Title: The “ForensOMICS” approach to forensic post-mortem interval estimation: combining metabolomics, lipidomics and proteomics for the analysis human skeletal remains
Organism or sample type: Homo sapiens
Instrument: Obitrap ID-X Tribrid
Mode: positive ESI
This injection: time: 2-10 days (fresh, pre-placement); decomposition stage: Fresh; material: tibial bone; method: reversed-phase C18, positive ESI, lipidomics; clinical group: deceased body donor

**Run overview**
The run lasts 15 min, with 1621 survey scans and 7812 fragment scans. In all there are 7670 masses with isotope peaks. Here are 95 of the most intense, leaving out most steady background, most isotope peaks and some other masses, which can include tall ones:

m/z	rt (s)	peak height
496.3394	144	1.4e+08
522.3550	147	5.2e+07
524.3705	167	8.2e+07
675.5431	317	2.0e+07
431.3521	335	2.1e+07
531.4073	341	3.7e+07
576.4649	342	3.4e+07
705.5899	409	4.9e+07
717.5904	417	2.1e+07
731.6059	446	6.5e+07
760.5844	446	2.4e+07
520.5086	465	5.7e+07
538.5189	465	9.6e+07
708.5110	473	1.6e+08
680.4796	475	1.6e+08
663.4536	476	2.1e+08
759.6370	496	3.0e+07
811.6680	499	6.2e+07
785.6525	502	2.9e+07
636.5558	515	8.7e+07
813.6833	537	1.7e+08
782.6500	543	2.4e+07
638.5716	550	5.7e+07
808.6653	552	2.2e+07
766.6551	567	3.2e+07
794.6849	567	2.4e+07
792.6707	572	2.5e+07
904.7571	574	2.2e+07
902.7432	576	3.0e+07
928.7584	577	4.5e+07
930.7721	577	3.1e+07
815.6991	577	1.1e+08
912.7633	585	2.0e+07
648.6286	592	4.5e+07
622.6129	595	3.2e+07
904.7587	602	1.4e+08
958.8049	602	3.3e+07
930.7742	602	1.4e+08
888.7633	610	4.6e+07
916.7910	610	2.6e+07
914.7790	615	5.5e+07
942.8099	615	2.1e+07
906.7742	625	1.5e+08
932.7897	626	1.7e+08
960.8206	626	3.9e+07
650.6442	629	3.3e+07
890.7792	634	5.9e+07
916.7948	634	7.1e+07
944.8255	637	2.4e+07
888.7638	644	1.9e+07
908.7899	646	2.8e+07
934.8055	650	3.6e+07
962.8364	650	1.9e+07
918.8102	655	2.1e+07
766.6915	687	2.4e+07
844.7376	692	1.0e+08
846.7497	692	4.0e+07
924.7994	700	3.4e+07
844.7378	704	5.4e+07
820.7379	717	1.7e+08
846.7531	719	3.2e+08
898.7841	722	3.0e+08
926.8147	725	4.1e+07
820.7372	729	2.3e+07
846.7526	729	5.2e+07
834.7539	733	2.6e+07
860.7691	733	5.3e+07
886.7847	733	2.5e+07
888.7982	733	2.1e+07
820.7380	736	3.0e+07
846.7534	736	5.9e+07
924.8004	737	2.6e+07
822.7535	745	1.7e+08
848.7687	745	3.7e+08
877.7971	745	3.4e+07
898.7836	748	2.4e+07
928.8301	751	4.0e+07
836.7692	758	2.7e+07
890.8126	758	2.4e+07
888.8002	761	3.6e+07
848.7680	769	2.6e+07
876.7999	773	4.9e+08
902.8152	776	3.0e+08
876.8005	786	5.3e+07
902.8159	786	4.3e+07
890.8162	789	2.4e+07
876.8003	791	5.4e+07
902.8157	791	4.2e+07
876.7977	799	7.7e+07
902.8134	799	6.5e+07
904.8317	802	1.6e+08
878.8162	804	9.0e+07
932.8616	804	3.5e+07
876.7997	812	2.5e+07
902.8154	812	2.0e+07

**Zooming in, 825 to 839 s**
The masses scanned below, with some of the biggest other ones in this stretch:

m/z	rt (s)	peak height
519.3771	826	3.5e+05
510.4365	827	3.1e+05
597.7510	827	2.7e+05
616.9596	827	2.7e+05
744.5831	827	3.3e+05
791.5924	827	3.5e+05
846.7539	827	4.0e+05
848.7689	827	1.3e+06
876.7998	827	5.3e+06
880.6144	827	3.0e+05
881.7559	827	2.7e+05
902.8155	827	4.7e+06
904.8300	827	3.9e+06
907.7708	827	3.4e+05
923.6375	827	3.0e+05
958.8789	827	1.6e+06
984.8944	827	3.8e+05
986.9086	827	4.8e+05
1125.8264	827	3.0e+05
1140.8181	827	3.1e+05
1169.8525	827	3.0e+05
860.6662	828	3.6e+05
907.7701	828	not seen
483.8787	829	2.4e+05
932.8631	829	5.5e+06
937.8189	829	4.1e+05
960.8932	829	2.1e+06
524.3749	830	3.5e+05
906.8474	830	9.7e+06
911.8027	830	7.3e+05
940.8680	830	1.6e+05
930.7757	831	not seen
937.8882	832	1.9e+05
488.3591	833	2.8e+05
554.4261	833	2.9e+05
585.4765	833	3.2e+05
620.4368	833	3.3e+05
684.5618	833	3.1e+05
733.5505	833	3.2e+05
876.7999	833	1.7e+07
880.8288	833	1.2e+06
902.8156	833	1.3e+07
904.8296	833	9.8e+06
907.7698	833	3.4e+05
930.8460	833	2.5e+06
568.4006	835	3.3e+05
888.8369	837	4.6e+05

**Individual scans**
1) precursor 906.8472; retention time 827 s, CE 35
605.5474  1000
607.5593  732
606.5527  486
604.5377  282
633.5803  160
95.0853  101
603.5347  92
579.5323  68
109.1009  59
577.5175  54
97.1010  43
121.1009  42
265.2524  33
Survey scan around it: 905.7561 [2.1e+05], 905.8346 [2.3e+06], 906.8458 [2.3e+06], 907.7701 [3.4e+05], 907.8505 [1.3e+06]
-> [M+NH4]+ of TG 54:1, C57H108O6 (rule-based lipid annotation).
Peak formulas, by exact mass: 633.5803 C41H77O4+; 605.5474 C39H73O4+; 579.5323 C37H71O4+; 577.5175 C37H69O4+; 121.1009 C9H13+; 109.1009 C8H13+; 97.1010 C7H13+; 95.0853 C7H11+

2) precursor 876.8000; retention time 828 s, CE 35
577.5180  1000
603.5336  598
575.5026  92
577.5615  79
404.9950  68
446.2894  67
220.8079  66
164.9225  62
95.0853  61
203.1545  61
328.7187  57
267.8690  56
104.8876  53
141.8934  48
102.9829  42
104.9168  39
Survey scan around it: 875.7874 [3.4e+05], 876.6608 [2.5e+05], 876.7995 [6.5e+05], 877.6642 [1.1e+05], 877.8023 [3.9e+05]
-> Level 3: TG 52:2 | C55H102O6 | [M+NH4]+. Only the total of carbons and double bonds is known.
Peak formulas, by exact mass: 603.5336 C39H71O4+; 577.5180 C37H69O4+; 575.5026 C37H67O4+; 95.0853 C7H11+

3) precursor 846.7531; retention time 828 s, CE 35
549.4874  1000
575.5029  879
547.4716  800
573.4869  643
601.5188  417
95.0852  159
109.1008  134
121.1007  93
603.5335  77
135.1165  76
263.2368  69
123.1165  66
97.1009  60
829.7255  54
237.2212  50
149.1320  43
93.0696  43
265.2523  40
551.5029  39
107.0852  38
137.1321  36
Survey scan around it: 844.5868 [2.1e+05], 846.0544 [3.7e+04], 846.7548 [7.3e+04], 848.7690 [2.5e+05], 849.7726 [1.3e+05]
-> triacylglycerol; TG 50:3; C53H96O6; [M+NH4]+.
Peak formulas, by exact mass: 829.7255 C53H97O6+; 603.5335 C39H71O4+; 601.5188 C39H69O4+; 575.5029 C37H67O4+; 573.4869 C37H65O4+; 549.4874 C35H65O4+; 547.4716 C35H63O4+; 265.2523 C18H33O+; 263.2368 C18H31O+; 237.2212 C16H29O+; 149.1320 C11H17+; 135.1165 C10H15+; 123.1165 C9H15+; 121.1007 C9H13+; 109.1008 C8H13+; 97.1009 C7H13+; 95.0852 C7H11+; 93.0696 C7H9+

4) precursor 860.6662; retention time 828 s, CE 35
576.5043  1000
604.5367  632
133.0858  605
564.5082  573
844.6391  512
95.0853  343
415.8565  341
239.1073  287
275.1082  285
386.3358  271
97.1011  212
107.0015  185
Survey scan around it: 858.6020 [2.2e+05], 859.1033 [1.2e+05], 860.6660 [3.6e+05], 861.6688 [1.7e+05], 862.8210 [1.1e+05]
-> Ion formula probably C44H94NO14+. A better scan would help confirm this.

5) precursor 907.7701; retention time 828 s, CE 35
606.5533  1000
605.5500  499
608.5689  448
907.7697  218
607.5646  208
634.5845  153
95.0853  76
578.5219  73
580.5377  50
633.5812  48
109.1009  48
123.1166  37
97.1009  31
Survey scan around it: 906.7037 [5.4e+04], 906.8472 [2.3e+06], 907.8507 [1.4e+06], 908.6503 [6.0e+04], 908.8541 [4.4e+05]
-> Ion formula probably C57H104NaO6+.
Peak formulas, by exact mass: 907.7697 C57H104NaO6+ (precursor); 633.5812 C41H77O4+; 607.5646 C39H75O4+; 605.5500 C39H73O4+; 109.1009 C8H13+; 95.0853 C7H11+

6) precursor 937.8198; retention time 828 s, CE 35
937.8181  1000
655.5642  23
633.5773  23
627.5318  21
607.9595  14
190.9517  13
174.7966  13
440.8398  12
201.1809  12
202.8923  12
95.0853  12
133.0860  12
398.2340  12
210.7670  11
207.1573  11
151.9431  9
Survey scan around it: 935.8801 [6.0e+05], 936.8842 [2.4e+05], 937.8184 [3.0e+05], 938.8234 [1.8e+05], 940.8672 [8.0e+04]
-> Ion formula C59H110NaO6+; adduct and structure open. This ion alone may not settle the call.

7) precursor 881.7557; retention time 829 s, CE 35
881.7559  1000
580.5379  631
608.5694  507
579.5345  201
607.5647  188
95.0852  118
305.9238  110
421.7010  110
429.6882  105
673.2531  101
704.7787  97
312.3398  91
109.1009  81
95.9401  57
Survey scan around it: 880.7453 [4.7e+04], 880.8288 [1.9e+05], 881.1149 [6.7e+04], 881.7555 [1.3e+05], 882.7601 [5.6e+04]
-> Elutes with scan 2, and the two masses fit one molecule, C55H102O6, as [M+NH4]+ there and [M+Na]+ here. That would make the ion C55H102NaO6+.

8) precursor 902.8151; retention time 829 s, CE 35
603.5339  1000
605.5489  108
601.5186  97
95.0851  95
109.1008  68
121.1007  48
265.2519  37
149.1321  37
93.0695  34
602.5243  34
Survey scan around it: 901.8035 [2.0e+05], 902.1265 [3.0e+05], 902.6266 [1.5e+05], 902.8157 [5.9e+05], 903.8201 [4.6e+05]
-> triacylglycerol; TG 54:3; C57H104O6; [M+NH4]+.
Peak formulas, by exact mass: 605.5489 C39H73O4+; 603.5339 C39H71O4+; 601.5186 C39H69O4+; 121.1007 C9H13+; 109.1008 C8H13+; 95.0851 C7H11+

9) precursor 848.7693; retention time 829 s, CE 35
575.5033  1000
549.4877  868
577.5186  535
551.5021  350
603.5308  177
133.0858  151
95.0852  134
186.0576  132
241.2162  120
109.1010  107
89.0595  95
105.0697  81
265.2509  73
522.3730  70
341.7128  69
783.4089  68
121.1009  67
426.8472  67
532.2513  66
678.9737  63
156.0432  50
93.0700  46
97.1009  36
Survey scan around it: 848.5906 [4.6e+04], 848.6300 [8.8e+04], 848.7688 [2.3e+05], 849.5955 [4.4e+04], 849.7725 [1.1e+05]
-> Level 3: TG 50:2 | C53H98O6 | [M+NH4]+.
Peak formulas, by exact mass: 603.5308 C39H71O4+; 577.5186 C37H69O4+; 575.5033 C37H67O4+; 551.5021 C35H67O4+; 549.4877 C35H65O4+; 265.2509 C18H33O+; 241.2162 C15H29O2+; 156.0432 C10H6NO+; 121.1009 C9H13+; 109.1010 C8H13+; 105.0697 C8H9+; 95.0852 C7H11+; 93.0700 C7H9+

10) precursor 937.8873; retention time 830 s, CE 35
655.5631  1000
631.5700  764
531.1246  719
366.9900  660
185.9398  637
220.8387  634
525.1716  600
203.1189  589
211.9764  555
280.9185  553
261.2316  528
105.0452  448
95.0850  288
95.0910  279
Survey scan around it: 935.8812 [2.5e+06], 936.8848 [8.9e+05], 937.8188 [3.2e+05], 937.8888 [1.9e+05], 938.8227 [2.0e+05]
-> Ion formula C58H117N2O6+; adduct and structure open. This ion alone may not settle the call. The spectrum may be mixed.

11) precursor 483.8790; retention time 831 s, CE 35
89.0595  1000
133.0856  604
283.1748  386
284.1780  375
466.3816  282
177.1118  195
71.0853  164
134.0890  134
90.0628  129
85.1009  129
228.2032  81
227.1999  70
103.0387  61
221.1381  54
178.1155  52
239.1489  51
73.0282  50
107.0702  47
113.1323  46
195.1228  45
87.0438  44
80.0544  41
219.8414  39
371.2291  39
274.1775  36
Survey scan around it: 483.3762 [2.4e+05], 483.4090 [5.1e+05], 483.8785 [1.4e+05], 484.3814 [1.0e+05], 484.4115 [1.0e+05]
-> By mass alone: 133.0856 C6H13O3+, 103.0387 C4H7O3+, 89.0595 C4H9O2+, 85.1009 C6H13+, 73.0282 C3H5O2+, 71.0853 C5H11+. Formula: undetermined. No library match. The spectrum may be mixed.

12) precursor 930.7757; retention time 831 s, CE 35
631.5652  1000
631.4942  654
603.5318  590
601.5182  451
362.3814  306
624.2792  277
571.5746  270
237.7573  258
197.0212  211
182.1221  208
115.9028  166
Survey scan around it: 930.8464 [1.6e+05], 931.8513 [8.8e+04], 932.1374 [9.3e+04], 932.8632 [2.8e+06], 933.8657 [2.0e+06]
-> Ion formula C57H104NO8+; adduct and structure open. A better scan would help confirm this.

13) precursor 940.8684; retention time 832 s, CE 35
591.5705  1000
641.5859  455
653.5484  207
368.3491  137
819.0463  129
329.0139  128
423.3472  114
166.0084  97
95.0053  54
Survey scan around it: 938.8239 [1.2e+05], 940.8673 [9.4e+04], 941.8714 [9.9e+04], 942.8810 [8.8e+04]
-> Ion formula probably C61H114NO5+.
Peak formulas, by exact mass: 641.5859 C43H77O3+; 591.5705 C39H75O3+; 423.3472 C26H47O4+

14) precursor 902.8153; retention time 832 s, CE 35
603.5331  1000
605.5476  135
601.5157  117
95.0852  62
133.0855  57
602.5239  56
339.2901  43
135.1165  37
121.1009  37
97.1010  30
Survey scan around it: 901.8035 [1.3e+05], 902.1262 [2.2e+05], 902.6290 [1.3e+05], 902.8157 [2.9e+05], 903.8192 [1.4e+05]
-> C57H108NO6+; most likely C57H104O6 as [M+NH4]+. No structure assigned. Class: Glycerolipids.
Peak formulas, by exact mass: 605.5476 C39H73O4+; 603.5331 C39H71O4+; 601.5157 C39H69O4+; 95.0852 C7H11+

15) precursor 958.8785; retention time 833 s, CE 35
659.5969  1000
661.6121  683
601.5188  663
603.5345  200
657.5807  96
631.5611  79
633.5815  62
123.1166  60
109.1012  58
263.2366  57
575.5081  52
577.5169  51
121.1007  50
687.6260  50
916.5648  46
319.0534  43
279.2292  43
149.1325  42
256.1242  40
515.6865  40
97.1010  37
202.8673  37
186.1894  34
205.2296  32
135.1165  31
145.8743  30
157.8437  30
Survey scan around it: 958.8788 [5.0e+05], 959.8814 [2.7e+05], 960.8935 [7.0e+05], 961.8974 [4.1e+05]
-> Level 3: TG 58:3 | C61H112O6 | [M+NH4]+.
Peak formulas, by exact mass: 687.6260 C45H83O4+; 661.6121 C43H81O4+; 659.5969 C43H79O4+; 657.5807 C43H77O4+; 633.5815 C41H77O4+; 603.5345 C39H71O4+; 601.5188 C39H69O4+; 577.5169 C37H69O4+; 263.2366 C18H31O+; 149.1325 C11H17+; 123.1166 C9H15+; 121.1007 C9H13+; 109.1012 C8H13+

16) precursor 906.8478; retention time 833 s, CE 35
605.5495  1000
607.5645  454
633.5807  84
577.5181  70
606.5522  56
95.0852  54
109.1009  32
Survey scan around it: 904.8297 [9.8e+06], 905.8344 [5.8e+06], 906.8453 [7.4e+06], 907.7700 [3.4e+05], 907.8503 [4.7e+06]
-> [M+NH4]+ of TG 54:1, C57H108O6 (rule-based lipid annotation).
Peak formulas, by exact mass: 633.5807 C41H77O4+; 607.5645 C39H75O4+; 605.5495 C39H73O4+; 577.5181 C37H69O4+; 95.0852 C7H11+

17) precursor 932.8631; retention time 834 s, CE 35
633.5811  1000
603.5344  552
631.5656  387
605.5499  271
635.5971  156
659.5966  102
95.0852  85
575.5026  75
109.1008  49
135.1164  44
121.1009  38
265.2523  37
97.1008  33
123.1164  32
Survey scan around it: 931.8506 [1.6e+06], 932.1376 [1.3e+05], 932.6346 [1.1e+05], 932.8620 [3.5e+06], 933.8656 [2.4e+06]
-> [M+NH4]+ of TG 56:2, C59H110O6 (rule-based lipid annotation).
Peak formulas, by exact mass: 659.5966 C43H79O4+; 635.5971 C41H79O4+; 633.5811 C41H77O4+; 631.5656 C41H75O4+; 605.5499 C39H73O4+; 603.5344 C39H71O4+; 575.5026 C37H67O4+; 135.1164 C10H15+; 109.1008 C8H13+; 95.0852 C7H11+

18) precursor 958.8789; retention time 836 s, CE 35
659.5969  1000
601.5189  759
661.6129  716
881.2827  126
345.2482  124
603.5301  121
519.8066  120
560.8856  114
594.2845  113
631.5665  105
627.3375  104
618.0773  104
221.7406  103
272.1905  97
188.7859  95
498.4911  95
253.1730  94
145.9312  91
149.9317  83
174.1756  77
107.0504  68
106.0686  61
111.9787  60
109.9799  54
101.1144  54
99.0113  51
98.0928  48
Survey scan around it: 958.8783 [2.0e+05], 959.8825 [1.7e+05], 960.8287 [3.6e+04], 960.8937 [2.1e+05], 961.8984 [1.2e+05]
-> triacylglycerol; TG 58:3; C61H112O6; [M+NH4]+.
Peak formulas, by exact mass: 661.6129 C43H81O4+; 659.5969 C43H79O4+; 631.5665 C41H75O4+; 601.5189 C39H69O4+

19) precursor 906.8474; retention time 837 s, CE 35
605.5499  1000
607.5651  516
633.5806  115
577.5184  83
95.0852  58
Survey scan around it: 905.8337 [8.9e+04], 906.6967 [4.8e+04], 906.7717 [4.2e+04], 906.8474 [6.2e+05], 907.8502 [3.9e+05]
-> Lipid: TG 54:1 (C57H108O6, [M+NH4]+). Sum composition; the individual chains are not resolved.
Peak formulas, by exact mass: 633.5806 C41H77O4+; 607.5651 C39H75O4+; 605.5499 C39H73O4+; 577.5184 C37H69O4+; 95.0852 C7H11+

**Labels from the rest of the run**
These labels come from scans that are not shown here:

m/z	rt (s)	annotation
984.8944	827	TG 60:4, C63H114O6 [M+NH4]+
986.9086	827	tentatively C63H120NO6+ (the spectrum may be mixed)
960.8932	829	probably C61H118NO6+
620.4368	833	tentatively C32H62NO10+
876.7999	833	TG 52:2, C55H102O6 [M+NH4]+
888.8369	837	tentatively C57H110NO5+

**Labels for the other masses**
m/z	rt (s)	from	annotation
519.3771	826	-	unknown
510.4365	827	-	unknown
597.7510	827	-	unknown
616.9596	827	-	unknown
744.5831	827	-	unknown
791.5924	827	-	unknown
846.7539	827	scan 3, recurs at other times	TG 50:3, C53H96O6 [M+NH4]+ (perhaps background, or a peak's tail)
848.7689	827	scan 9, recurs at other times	TG 50:2, C53H98O6 [M+NH4]+ (perhaps background, or a peak's tail)
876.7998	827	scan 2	TG 52:2, C55H102O6 [M+NH4]+
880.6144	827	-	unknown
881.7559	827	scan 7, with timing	probably [M+Na]+ of the molecule that gives 876.7998 (TG 52:2)
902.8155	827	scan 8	TG 54:3, C57H104O6 [M+NH4]+
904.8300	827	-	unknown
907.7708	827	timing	probably [M+Na]+ of the molecule that gives 902.8155 (TG 54:3)
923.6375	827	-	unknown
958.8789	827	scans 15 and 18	TG 58:3, C61H112O6 [M+NH4]+
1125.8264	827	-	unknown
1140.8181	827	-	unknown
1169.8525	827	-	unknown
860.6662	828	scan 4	tentatively C44H94NO14+
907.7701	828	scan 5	tentatively C57H104NaO6+ (not in the survey scan, so doubtful)
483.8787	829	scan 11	unknown
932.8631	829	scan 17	TG 56:2, C59H110O6 [M+NH4]+
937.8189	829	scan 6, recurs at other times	probably C59H110NaO6+ (perhaps background, or a peak's tail)
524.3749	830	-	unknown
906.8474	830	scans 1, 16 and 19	TG 54:1, C57H108O6 [M+NH4]+
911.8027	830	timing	probably [M+Na]+ of the molecule that gives 906.8474 (TG 54:1)
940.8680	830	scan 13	tentatively C61H114NO5+
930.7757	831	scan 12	probably C57H104NO8+ (not in the survey scan, so doubtful)
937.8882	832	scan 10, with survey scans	probably an isotope peak of 934.8765, and not the ion that its scan alone suggests
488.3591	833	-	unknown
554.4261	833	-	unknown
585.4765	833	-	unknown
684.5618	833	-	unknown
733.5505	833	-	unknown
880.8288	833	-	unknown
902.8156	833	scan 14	probably C57H104O6 [M+NH4]+
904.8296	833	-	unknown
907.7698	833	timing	probably [M+Na]+ of the molecule that gives 902.8156 (C57H104O6)
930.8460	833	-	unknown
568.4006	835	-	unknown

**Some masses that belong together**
- At 827 s, 2 masses probably come from one molecule, TG 52:2 (C55H102O6): 876.7998 [M+NH4]+ and 881.7559 [M+Na]+.
- At 827 s, 2 masses probably come from one molecule, TG 54:3 (C57H104O6): 902.8155 [M+NH4]+ and 907.7708 [M+Na]+.
- At 830 s, 2 masses probably come from one molecule, TG 54:1 (C57H108O6): 906.8474 [M+NH4]+ and 911.8027 [M+Na]+.
- At 833 s, 2 masses probably come from one molecule, C57H104O6: 902.8156 [M+NH4]+ and 907.7698 [M+Na]+.